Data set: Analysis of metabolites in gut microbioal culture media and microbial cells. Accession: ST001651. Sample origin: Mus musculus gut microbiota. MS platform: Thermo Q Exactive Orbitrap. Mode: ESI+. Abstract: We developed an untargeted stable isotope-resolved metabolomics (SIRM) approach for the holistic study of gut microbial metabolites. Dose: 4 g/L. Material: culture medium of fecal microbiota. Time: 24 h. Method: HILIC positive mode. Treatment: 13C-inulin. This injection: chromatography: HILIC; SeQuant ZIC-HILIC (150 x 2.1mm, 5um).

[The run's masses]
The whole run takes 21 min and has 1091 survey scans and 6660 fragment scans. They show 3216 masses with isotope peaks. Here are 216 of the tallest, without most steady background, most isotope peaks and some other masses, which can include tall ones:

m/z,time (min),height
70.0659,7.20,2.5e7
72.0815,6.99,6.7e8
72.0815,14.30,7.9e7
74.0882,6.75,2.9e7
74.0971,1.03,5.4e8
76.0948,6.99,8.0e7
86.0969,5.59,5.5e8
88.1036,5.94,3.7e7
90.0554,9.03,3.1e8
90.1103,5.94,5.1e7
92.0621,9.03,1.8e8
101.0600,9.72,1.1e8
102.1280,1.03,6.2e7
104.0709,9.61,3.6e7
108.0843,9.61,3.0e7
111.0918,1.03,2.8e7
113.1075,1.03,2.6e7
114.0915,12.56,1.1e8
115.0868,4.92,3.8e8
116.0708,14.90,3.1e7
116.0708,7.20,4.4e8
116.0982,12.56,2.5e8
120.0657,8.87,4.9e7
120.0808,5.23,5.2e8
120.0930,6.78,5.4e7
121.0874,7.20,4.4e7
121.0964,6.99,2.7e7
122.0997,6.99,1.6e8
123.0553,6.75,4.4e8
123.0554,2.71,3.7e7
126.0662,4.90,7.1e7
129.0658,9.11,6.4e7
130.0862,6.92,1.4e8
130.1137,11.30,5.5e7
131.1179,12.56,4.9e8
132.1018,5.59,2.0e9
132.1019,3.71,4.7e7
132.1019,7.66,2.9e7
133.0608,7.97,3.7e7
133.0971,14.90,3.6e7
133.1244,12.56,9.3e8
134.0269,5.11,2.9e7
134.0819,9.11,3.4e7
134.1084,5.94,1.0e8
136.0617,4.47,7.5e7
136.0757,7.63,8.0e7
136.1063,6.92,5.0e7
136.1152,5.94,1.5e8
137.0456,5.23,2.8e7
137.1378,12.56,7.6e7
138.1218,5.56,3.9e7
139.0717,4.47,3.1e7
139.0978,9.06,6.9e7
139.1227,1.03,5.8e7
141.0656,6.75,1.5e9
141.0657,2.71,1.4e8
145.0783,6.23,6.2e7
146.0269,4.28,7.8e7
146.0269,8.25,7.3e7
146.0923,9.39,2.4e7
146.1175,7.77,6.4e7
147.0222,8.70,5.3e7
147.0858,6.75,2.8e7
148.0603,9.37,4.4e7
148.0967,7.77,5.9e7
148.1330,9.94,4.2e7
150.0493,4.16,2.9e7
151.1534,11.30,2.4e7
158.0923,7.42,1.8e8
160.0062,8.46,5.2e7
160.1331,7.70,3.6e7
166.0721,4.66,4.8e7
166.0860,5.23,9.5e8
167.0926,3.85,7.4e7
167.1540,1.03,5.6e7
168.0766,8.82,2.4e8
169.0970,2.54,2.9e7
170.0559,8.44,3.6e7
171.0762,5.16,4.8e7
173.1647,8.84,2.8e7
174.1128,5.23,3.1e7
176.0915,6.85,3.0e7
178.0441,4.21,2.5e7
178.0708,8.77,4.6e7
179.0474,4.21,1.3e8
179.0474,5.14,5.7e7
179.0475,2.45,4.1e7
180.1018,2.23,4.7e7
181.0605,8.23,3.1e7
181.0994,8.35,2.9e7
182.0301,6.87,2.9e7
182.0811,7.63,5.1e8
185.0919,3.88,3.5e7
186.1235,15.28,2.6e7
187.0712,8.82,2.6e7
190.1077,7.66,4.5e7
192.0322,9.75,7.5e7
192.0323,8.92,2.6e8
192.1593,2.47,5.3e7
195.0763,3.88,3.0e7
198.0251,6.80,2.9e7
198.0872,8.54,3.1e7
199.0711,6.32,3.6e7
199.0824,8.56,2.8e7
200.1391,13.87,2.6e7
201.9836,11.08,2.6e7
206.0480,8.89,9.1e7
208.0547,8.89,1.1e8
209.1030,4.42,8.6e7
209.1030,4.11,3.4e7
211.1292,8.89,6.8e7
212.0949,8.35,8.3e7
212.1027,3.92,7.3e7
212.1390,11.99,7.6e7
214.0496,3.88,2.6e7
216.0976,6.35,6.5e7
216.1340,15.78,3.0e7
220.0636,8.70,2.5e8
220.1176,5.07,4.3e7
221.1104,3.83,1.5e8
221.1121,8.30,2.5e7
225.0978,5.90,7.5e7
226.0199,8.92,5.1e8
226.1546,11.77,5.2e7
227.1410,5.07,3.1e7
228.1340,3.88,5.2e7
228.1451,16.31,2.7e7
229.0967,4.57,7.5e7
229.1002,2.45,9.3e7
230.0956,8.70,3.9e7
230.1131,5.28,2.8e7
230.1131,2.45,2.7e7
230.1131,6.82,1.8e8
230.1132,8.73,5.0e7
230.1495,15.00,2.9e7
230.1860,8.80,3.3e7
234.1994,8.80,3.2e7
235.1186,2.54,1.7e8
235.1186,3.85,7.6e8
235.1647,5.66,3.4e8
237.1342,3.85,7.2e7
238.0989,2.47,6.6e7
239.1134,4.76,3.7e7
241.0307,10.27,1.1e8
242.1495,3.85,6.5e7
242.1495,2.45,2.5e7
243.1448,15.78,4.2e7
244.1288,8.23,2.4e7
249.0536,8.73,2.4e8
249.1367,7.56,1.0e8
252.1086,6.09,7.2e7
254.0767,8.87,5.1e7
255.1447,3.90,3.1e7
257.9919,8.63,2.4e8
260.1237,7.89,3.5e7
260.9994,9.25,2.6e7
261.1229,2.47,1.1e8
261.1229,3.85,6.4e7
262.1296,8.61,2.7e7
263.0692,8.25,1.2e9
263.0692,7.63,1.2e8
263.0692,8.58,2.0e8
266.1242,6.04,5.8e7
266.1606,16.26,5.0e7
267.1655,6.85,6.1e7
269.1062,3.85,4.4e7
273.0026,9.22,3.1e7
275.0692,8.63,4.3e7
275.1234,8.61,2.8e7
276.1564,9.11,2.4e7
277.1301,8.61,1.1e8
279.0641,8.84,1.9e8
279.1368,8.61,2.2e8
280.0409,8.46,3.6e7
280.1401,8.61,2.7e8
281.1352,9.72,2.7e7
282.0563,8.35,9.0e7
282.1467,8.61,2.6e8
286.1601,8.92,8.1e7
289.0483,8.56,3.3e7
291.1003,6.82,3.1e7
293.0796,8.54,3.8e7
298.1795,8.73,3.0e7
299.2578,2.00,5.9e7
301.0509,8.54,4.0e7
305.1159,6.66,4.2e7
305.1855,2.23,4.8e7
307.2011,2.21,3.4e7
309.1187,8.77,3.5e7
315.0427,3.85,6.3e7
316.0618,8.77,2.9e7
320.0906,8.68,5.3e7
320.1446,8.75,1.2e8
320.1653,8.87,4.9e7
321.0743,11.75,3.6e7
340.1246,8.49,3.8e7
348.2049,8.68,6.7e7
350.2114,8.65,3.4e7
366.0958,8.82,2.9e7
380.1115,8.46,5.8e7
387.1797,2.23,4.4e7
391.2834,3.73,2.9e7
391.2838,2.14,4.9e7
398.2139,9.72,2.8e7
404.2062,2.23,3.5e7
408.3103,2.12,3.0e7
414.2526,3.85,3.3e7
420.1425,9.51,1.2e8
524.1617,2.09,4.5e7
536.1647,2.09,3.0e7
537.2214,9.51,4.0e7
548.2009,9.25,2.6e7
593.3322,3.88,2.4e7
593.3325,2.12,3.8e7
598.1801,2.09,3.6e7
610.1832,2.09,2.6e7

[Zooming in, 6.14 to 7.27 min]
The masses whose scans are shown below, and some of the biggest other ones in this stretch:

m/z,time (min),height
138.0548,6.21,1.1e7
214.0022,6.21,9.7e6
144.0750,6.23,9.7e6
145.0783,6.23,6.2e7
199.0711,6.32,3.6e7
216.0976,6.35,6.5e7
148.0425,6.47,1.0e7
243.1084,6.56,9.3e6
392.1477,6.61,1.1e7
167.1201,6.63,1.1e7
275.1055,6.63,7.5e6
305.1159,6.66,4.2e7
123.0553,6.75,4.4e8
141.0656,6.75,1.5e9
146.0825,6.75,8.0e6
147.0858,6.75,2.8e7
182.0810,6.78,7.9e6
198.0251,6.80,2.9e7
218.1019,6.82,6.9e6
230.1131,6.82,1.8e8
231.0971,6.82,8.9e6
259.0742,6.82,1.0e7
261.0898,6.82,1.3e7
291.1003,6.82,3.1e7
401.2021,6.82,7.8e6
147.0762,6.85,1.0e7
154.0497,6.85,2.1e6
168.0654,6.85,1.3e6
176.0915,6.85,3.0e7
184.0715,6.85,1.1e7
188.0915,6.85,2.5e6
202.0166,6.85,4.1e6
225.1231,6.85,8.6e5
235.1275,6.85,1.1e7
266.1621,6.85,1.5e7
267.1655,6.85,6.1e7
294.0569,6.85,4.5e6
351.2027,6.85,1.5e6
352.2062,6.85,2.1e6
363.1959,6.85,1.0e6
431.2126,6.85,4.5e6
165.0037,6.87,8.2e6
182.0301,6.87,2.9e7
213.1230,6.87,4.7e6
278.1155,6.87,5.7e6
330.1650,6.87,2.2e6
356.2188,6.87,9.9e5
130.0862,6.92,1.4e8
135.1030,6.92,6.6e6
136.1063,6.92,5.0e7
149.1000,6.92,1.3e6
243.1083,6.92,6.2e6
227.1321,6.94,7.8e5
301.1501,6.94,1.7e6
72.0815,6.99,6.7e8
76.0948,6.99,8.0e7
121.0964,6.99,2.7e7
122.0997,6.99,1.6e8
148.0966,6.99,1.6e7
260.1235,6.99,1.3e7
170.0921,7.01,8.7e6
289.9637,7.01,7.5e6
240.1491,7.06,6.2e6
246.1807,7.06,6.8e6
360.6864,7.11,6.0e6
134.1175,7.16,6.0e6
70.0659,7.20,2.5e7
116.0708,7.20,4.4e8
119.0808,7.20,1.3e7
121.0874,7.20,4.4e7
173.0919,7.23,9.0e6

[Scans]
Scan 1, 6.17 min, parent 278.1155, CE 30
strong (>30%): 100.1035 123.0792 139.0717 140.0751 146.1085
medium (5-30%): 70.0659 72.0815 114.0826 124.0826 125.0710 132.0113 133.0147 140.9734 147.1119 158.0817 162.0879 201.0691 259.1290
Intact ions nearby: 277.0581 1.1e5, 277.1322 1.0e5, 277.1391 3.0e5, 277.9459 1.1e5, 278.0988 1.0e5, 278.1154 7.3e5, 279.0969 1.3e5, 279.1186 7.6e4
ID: Small ions: 158.0817 C7H12NO3+, 125.0710 C6H9N2O+, 72.0815 C4H10N+, 70.0659 C4H8N+.

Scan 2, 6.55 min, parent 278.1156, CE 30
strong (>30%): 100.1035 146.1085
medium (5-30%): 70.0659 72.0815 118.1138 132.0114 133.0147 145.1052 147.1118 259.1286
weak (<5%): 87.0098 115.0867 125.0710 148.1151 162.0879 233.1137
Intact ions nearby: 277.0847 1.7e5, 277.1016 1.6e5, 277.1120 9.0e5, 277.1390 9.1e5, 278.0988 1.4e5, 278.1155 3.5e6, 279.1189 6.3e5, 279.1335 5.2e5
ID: Small ions: 72.0815 C4H10N+, 70.0659 C4H8N+.

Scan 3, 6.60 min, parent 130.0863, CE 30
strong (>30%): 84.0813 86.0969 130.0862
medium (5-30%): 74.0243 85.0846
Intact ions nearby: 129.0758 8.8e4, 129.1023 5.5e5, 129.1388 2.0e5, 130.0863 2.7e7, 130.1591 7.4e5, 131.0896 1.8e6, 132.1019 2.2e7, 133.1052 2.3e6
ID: The ion is C6H12NO2+. Estimated probability 1.00. Likely class: Carboxylic acids and derivatives.
Assigned peaks: 74.0243 C2H4NO2+ loss of C4H8; 84.0813 C5H10N+ loss of CH2O2; 86.0969 C5H12N+ loss of CO2; 130.0862 C6H12NO2+ (precursor)

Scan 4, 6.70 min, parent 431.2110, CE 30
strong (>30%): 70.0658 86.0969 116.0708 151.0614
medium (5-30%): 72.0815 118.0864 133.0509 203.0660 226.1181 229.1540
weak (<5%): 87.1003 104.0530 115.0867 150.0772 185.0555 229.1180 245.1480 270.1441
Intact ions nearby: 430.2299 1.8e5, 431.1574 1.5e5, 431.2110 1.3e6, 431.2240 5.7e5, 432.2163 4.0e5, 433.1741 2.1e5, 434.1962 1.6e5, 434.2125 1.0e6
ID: Small ions: 151.0614 C6H7N4O+, 133.0509 C6H5N4+, 118.0864 C5H12NO2+, 116.0708 C5H10NO2+, 86.0969 C5H12N+, 72.0815 C4H10N+, 70.0658 C4H8N+.

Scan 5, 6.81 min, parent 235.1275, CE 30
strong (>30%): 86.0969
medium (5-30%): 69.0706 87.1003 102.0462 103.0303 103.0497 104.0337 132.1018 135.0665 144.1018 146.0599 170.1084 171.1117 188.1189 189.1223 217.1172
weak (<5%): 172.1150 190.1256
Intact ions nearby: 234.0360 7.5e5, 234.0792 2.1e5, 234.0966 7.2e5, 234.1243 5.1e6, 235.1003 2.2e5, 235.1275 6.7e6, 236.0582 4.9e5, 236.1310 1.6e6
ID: Ion formula probably C9H19N2O5+. Another ion of the same compound would help confirm this. Estimated probability 0.58.
Assigned peaks: 69.0706 C5H9+; 86.0969 C5H12N+; 102.0462 C8H6+•; 103.0497 C3H7N2O2+; 104.0337 C3H6NO3+; 132.1018 C6H14NO2+; 144.1018 C7H14NO2+ loss of C2H5NO3; 146.0599 C9H8NO+

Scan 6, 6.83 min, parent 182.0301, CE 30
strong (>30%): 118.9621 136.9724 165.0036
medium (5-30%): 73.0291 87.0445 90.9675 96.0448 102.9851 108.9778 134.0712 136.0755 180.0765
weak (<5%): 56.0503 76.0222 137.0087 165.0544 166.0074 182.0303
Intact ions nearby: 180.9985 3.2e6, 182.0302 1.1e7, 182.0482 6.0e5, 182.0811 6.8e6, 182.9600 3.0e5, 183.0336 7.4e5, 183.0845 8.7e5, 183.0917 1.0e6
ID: The ion is C5H12NO2S2+. Estimated probability 0.99.
Assigned peaks: 73.0291 C3H5O2+; 76.0222 C2H6NS+; 87.0445 C4H7O2+ loss of CH5NS2; 90.9675 C2H3S2+ loss of C3H9NO2; 96.0448 C5H6NO+; 102.9851 C3H3O2S+; 108.9778 C2H5OS2+ loss of C3H7NO; 118.9621 C3H3OS2+; 136.9724 C3H5O2S2+ loss of C2H7N; 137.0087 C4H9OS2+ loss of CH3NO; 165.0036 C5H9O2S2+ loss of NH3; 182.0303 C5H12NO2S2+ (precursor)

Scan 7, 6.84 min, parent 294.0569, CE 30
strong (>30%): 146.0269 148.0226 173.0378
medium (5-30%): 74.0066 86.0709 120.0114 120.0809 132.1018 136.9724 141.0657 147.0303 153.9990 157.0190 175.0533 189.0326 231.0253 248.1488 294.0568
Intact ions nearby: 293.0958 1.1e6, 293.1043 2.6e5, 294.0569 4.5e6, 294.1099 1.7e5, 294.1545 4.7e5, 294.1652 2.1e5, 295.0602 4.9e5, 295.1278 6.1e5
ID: Small ions: 86.0709 C3H8N3+.

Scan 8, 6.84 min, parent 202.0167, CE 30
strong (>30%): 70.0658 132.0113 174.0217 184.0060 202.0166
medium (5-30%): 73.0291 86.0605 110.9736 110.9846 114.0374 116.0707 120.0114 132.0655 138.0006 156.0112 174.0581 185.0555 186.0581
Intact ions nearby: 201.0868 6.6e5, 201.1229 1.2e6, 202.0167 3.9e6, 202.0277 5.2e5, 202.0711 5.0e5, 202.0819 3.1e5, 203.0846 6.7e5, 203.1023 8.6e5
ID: The ion is C7H8NO4S+. Estimated probability 0.95.
Assigned peaks: 70.0658 C4H8N+; 73.0291 C3H5O2+; 86.0605 C4H8NO+; 114.0374 C5H8NS+ loss of C2O4; 120.0114 C3H6NO2S+ loss of C4H2O2; 132.0113 C4H6NO2S+ loss of C3H2O2; 138.0006 C6H4NOS+ loss of CH2O2 + H2O; 156.0112 C6H6NO2S+ loss of CH2O2; 174.0217 C6H8NO3S+ loss of CO; 184.0060 C7H6NO3S+ loss of H2O; 202.0166 C7H8NO4S+ (precursor)

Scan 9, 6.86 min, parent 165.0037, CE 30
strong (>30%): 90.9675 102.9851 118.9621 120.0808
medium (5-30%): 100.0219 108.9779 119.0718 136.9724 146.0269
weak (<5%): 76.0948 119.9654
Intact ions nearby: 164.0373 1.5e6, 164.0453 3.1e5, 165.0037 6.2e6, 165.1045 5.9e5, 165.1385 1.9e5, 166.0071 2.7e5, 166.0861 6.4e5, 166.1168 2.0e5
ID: Precursor loses C2H4 to 136.9724, C2H6O to 118.9621.

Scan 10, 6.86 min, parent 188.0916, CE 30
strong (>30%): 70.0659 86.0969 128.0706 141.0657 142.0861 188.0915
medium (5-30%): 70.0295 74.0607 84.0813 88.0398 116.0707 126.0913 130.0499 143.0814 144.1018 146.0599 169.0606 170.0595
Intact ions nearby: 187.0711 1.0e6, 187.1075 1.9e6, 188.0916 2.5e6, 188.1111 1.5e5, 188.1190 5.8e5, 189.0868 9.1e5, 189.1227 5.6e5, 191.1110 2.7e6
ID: The ion is C8H14NO4+. Estimated probability 1.00.
Assigned peaks: 70.0295 C3H4NO+; 70.0659 C4H8N+; 74.0607 C3H8NO+; 84.0813 C5H10N+; 86.0969 C5H12N+; 88.0398 C3H6NO2+; 116.0707 C5H10NO2+ loss of C3H4O2; 126.0913 C7H12NO+ loss of CH2O3; 128.0706 C6H10NO2+ loss of C2H4O2; 130.0499 C5H8NO3+ loss of C3H6O; 142.0861 C7H12NO2+ loss of CH2O2; 144.1018 C7H14NO2+ loss of CO2; 188.0915 C8H14NO4+ (precursor)

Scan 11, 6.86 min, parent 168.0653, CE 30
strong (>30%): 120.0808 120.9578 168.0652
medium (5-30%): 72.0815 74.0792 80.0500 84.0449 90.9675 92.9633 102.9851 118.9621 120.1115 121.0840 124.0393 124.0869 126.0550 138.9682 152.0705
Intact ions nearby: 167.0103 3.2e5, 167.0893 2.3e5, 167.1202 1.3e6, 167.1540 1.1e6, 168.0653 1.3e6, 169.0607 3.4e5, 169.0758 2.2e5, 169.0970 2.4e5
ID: The ion is C8H10NO3+.

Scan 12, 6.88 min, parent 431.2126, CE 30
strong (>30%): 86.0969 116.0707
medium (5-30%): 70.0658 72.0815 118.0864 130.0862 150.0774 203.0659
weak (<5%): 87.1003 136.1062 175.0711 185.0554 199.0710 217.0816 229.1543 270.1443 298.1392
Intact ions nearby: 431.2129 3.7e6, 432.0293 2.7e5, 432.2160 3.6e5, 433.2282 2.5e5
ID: Ion C18H31N4O8+, likely [M+H]+ of C18H30N4O8; structure open. Estimated probability 0.98.
Assigned peaks: 70.0658 C4H8N+; 72.0815 C4H10N+; 86.0969 C5H12N+; 116.0707 C5H10NO2+; 118.0864 C5H12NO2+; 130.0862 C6H12NO2+; 175.0711 C6H11N2O4+; 203.0659 C7H11N2O5+; 229.1543 C11H21N2O3+; 270.1443 C12H20N3O4+
Ranked candidates for C18H30N4O8 [M+H]+: CC(C)CC(NC(=O)C(CC(=O)O)NC(=O)C(N)CO)C(=O)N1CCCC1C(=O)O (in silico) 0.09; CCC(C)C(NC(=O)C(CC(=O)O)NC(=O)C(N)CO)C(=O)N1CCCC1C(=O)O (in silico) 0.03; other 0.88

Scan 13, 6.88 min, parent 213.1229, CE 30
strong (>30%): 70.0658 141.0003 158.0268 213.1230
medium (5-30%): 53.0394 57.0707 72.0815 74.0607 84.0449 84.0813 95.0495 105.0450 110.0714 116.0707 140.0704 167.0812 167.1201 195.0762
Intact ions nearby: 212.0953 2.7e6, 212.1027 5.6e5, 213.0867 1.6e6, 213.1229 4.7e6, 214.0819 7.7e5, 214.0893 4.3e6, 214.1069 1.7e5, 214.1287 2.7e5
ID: Ion C10H17N2O3+, likely [M+H]+ of C10H16N2O3; structure open. Estimated probability 0.96. Likely class: Carboxylic acids and derivatives.
Assigned peaks: 53.0394 C4H5+; 57.0707 C4H9+; 70.0658 C4H8N+; 72.0815 C4H10N+; 74.0607 C3H8NO+; 84.0449 C4H6NO+; 84.0813 C5H10N+; 95.0495 C6H7O+; 105.0450 C6H5N2+; 116.0707 C5H10NO2+ loss of C5H7NO; 140.0704 C7H10NO2+ loss of C3H7NO; 167.0812 C8H11N2O2+ loss of C2H6O; 213.1230 C10H17N2O3+ (precursor)
Ranked candidates for C10H16N2O3 [M+H]+: Pro-Pro, O=C(O)C1CCCN1C(=O)C1CCCN1 0.48; other 0.52

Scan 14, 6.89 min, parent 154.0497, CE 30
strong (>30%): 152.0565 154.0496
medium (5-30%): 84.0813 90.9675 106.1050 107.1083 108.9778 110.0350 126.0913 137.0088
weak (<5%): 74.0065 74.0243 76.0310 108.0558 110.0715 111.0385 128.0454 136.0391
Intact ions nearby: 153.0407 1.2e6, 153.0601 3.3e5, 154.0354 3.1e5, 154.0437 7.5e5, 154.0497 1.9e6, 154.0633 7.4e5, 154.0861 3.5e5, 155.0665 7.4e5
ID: Small ions: 110.0350 C4H4N3O+, 108.0558 C5H6N3+, 74.0243 C2H4NO2+. The spectrum may be mixed.

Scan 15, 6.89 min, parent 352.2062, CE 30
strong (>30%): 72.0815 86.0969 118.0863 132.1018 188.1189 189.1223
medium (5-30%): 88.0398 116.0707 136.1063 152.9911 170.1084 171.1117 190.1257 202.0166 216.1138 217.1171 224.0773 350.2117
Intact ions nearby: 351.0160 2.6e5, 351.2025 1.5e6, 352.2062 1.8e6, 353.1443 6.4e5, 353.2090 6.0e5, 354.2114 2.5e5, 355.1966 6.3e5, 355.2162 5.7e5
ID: Small ions: 132.1018 C6H14NO2+, 118.0863 C5H12NO2+, 116.0707 C5H10NO2+, 88.0398 C3H6NO2+, 86.0969 C5H12N+, 72.0815 C4H10N+.

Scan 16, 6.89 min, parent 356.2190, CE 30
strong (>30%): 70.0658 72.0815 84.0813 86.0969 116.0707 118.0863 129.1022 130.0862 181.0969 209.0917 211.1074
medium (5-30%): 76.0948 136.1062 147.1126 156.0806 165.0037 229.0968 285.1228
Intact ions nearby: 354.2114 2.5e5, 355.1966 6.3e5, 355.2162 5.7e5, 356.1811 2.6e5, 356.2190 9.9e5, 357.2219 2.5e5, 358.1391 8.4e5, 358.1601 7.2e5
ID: Small ions: 156.0806 C11H10N+, 147.1126 C6H15N2O2+, 130.0862 C6H12NO2+, 129.1022 C6H13N2O+, 118.0863 C5H12NO2+, 116.0707 C5H10NO2+, 86.0969 C5H12N+, 84.0813 C5H10N+, 72.0815 C4H10N+, 70.0658 C4H8N+. Tentative formulas, best first: C15H35NO6P+ 0.08.

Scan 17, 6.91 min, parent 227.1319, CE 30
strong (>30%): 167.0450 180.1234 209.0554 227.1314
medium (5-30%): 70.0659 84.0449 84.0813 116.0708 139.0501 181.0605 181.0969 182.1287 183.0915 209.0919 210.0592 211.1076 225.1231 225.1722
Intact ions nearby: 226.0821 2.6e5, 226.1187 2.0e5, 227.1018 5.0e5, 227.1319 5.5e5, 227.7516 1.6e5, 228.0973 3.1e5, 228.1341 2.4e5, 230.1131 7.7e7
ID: Small ions: 84.0813 C5H10N+, 70.0659 C4H8N+. The spectrum may be mixed.

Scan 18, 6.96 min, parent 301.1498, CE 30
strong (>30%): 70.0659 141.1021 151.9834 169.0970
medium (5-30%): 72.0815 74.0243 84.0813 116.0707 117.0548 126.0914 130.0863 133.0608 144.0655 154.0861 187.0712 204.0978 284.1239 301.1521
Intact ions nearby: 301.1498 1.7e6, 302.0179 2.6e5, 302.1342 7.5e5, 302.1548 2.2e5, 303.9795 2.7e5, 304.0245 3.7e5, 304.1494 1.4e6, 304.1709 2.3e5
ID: [M+H]+ of C12H20N4O5; a weak lead is Pro-Ala-Asn, CC(NC(=O)C1CCCN1)C(=O)NC(CC(N)=O)C(=O)O or something close to it. Estimated probability 0.51. Likely class: Peptidomimetics.
Assigned peaks: 70.0659 C4H8N+; 72.0815 C4H10N+; 74.0243 C2H4NO2+; 84.0813 C5H10N+; 116.0707 C5H10NO2+; 117.0548 C5H9O3+; 126.0914 C7H12NO+; 130.0863 C6H12NO2+; 133.0608 C4H9N2O3+; 141.1021 C7H13N2O+; 144.0655 C6H10NO3+; 154.0861 C8H12NO2+; 169.0970 C8H13N2O2+; 187.0712 C7H11N2O4+; 204.0978 C7H14N3O4+ loss of C5H7NO; 284.1239 C12H18N3O5+ loss of NH3; 301.1521 C12H21N4O5+ (precursor)
Ranked candidates for C12H20N4O5 [M+H]+: Pro-Ala-Asn, CC(NC(=O)C1CCCN1)C(=O)NC(CC(N)=O)C(=O)O 0.30; other 0.70

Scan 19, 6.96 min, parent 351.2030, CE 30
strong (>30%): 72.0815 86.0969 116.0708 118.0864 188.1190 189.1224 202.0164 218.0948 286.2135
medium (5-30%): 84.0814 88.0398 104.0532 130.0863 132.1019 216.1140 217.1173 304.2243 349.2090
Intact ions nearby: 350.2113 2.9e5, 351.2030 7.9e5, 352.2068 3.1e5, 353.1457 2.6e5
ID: Small ions: 132.1019 C6H14NO2+, 130.0863 C6H12NO2+, 118.0864 C5H12NO2+, 116.0708 C5H10NO2+, 88.0398 C3H6NO2+, 86.0969 C5H12N+, 84.0814 C5H10N+, 72.0815 C4H10N+.

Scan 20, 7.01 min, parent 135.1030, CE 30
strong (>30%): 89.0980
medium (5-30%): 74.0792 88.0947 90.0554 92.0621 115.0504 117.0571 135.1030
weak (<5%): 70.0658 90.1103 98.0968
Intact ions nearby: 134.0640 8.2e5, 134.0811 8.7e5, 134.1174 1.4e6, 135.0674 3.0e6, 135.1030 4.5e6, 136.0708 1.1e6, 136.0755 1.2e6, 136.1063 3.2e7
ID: Precursor loses CH2O2 to 89.0980.

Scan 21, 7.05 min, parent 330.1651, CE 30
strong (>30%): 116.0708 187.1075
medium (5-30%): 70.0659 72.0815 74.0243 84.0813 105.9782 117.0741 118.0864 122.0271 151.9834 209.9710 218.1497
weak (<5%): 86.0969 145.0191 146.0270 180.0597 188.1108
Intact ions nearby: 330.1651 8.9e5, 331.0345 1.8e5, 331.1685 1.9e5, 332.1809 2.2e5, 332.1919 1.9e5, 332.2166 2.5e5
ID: Tentative formulas, best first: C14H24N3O6+ 0.66. If right, neutral C14H23N3O6, [M+H]+. If C14H24N3O6+: peaks explained: 218.1497 C9H20N3O3+, 187.1075 C8H15N2O3+, 118.0864 C5H12NO2+, 116.0708 C5H10NO2+, 105.9782 CNO5+, 86.0969 C5H12N+, 84.0813 C5H10N+, 74.0243 C2H4NO2+, 72.0815 C4H10N+, 70.0659 C4H8N+.

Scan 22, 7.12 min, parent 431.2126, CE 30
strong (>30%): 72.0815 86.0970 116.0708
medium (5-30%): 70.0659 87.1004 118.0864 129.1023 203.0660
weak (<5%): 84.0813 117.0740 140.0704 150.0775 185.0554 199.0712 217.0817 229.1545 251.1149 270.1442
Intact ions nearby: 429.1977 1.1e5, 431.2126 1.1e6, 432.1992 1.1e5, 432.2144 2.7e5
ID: Ion C18H31N4O8+, likely [M+H]+ of C18H30N4O8; structure open. Estimated probability 0.91.
Assigned peaks: 70.0659 C4H8N+; 72.0815 C4H10N+; 84.0813 C5H10N+; 86.0970 C5H12N+; 116.0708 C5H10NO2+; 118.0864 C5H12NO2+; 129.1023 C6H13N2O+; 140.0704 C7H10NO2+; 199.0712 C8H11N2O4+; 203.0660 C7H11N2O5+; 217.0817 C8H13N2O5+; 229.1545 C11H21N2O3+; 251.1149 C11H15N4O3+; 270.1442 C12H20N3O4+
Ranked candidates for C18H30N4O8 [M+H]+: CC(C)CC(NC(=O)C(CC(=O)O)NC(=O)C(N)CO)C(=O)N1CCCC1C(=O)O (in silico) 0.05; CC(C)CC(NC(=O)C(CO)NC(=O)C(N)CC(=O)O)C(=O)N1CCCC1C(=O)O (in silico) 0.04; CCC(C)C(NC(=O)C(CO)NC(=O)C(N)CC(=O)O)C(=O)N1CCCC1C(=O)O (in silico) 0.04; CCC(C)C(NC(=O)C(CC(=O)O)NC(=O)C(N)CO)C(=O)N1CCCC1C(=O)O (in silico) 0.03; other 0.84

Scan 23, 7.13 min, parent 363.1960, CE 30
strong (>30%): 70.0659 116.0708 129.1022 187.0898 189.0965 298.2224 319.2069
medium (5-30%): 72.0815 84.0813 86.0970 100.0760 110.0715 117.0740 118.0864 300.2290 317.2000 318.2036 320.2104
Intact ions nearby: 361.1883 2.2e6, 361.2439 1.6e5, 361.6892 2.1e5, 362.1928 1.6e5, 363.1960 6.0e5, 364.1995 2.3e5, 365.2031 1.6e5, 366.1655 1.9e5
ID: Precursor loses CO2 to 319.2069. Small ions: 129.1022 C6H13N2O+, 118.0864 C5H12NO2+, 116.0708 C5H10NO2+, 110.0715 C5H8N3+, 100.0760 C5H10NO+, 86.0970 C5H12N+, 84.0813 C5H10N+, 72.0815 C4H10N+, 70.0659 C4H8N+.

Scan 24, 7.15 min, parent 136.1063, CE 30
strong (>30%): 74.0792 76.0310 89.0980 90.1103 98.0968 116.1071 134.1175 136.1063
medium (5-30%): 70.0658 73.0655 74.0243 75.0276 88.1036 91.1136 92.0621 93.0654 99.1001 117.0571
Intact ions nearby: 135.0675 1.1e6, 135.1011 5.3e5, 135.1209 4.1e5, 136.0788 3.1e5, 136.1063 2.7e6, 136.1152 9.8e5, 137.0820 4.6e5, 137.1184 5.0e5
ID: Precursor loses CH4S to 88.1036.

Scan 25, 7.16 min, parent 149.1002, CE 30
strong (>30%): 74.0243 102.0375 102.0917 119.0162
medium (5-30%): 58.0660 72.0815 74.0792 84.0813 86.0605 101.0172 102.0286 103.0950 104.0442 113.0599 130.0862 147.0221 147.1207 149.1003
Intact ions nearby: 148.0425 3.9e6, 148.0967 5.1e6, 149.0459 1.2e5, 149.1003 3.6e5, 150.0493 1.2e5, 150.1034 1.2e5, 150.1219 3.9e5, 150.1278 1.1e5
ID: The ion is C6H14NO3+. The selected precursor is its M+1 isotope peak. Estimated probability 0.98.

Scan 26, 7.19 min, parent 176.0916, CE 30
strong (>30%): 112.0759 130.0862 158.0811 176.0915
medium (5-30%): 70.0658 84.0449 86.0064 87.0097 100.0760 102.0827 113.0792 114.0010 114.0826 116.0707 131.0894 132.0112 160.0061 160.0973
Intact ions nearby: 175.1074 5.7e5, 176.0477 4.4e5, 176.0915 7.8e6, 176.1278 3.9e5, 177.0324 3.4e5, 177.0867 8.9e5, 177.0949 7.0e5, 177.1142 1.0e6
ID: Ion C7H14NO4+, likely [M+H]+ of C7H13NO4; structure open. Estimated probability 0.98. Likely class: Carboxylic acids and derivatives.
Assigned peaks: 70.0658 C4H8N+; 84.0449 C4H6NO+ loss of C3H8O3; 100.0760 C5H10NO+ loss of C2H4O3; 112.0759 C6H10NO+ loss of CH2O2 + H2O; 116.0707 C5H10NO2+ loss of C2H4O2; 130.0862 C6H12NO2+ loss of CH2O2; 158.0811 C7H12NO3+ loss of H2O; 176.0915 C7H14NO4+ (precursor)
Ranked candidates for C7H13NO4 [M+H]+: 2-(ethylamino)pentanedioic acid, CCNC(CCC(=O)O)C(=O)O 0.13; other 0.87

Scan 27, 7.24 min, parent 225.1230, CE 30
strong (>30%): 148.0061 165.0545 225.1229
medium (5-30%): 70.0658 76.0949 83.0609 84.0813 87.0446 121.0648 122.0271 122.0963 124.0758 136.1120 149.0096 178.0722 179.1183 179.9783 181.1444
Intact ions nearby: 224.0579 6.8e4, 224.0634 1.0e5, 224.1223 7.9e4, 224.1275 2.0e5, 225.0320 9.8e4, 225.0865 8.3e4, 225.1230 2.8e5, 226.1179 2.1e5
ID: Ion formula probably C11H17N2O3+. A better scan would help confirm this. Estimated probability 0.82.
Assigned peaks: 70.0658 C4H8N+; 83.0609 C4H7N2+; 84.0813 C5H10N+; 87.0446 C4H7O2+; 121.0648 C8H9O+; 122.0963 C8H12N+; 124.0758 C7H10NO+; 136.1120 C9H14N+ loss of C2H3NO3; 165.0545 C9H9O3+ loss of C2H8N2; 179.1183 C10H15N2O+ loss of CH2O2; 225.1229 C11H17N2O3+ (precursor)

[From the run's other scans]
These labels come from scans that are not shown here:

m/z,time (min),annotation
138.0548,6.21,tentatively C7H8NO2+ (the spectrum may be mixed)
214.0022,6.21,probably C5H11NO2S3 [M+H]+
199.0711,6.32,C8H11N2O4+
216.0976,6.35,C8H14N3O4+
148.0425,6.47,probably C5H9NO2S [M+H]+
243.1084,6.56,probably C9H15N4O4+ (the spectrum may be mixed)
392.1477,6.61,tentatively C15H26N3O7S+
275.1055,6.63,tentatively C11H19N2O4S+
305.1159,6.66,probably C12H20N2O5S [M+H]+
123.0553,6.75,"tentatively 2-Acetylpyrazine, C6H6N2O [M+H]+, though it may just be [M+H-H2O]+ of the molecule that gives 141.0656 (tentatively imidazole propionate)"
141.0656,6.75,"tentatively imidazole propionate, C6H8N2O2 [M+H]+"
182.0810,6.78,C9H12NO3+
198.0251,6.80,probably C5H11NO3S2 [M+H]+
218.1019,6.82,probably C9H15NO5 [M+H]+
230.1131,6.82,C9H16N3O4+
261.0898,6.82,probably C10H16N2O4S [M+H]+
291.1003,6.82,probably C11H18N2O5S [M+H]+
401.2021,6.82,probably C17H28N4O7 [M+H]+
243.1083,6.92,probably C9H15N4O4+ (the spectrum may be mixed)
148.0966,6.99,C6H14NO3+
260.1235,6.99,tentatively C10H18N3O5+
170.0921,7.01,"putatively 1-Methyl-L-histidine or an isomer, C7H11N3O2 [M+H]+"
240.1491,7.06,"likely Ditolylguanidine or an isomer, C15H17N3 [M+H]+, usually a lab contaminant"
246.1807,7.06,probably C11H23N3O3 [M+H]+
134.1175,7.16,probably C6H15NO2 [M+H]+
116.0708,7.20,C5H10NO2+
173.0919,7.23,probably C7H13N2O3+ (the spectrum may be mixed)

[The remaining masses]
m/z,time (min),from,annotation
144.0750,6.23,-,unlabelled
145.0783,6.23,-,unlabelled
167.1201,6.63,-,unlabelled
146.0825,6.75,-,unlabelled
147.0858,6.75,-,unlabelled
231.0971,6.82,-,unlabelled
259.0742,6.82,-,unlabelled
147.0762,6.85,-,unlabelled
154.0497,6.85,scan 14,unlabelled
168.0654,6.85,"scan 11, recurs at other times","probably C8H10NO3+ (perhaps background, or a peak's tail)"
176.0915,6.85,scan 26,probably C7H13NO4 [M+H]+
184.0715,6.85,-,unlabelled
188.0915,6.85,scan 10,C8H14NO4+
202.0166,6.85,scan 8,C7H8NO4S+
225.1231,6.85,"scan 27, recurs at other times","tentatively C11H17N2O3+ (perhaps background, or a peak's tail)"
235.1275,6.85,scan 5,tentatively C9H19N2O5+
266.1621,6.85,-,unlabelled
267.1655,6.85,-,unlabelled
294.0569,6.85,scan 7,unlabelled
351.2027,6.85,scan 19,unlabelled
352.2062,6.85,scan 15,unlabelled
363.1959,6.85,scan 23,unlabelled
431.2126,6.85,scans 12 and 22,probably C18H30N4O8 [M+H]+
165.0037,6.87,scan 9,unlabelled
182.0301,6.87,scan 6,C5H12NO2S2+
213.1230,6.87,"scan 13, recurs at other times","probably C10H16N2O3 [M+H]+ (perhaps background, or a peak's tail)"
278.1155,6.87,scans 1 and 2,unlabelled
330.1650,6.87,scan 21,unlabelled
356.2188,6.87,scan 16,unlabelled
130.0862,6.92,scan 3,C6H12NO2+
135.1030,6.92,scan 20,unlabelled
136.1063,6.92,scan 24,unlabelled
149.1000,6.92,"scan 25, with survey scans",probably an isotope peak of 148.0966
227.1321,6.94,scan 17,unlabelled
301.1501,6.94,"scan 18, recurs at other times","tentatively Pro-Ala-Asn or an isomer, C12H20N4O5 [M+H]+ (perhaps background, or a peak's tail)"
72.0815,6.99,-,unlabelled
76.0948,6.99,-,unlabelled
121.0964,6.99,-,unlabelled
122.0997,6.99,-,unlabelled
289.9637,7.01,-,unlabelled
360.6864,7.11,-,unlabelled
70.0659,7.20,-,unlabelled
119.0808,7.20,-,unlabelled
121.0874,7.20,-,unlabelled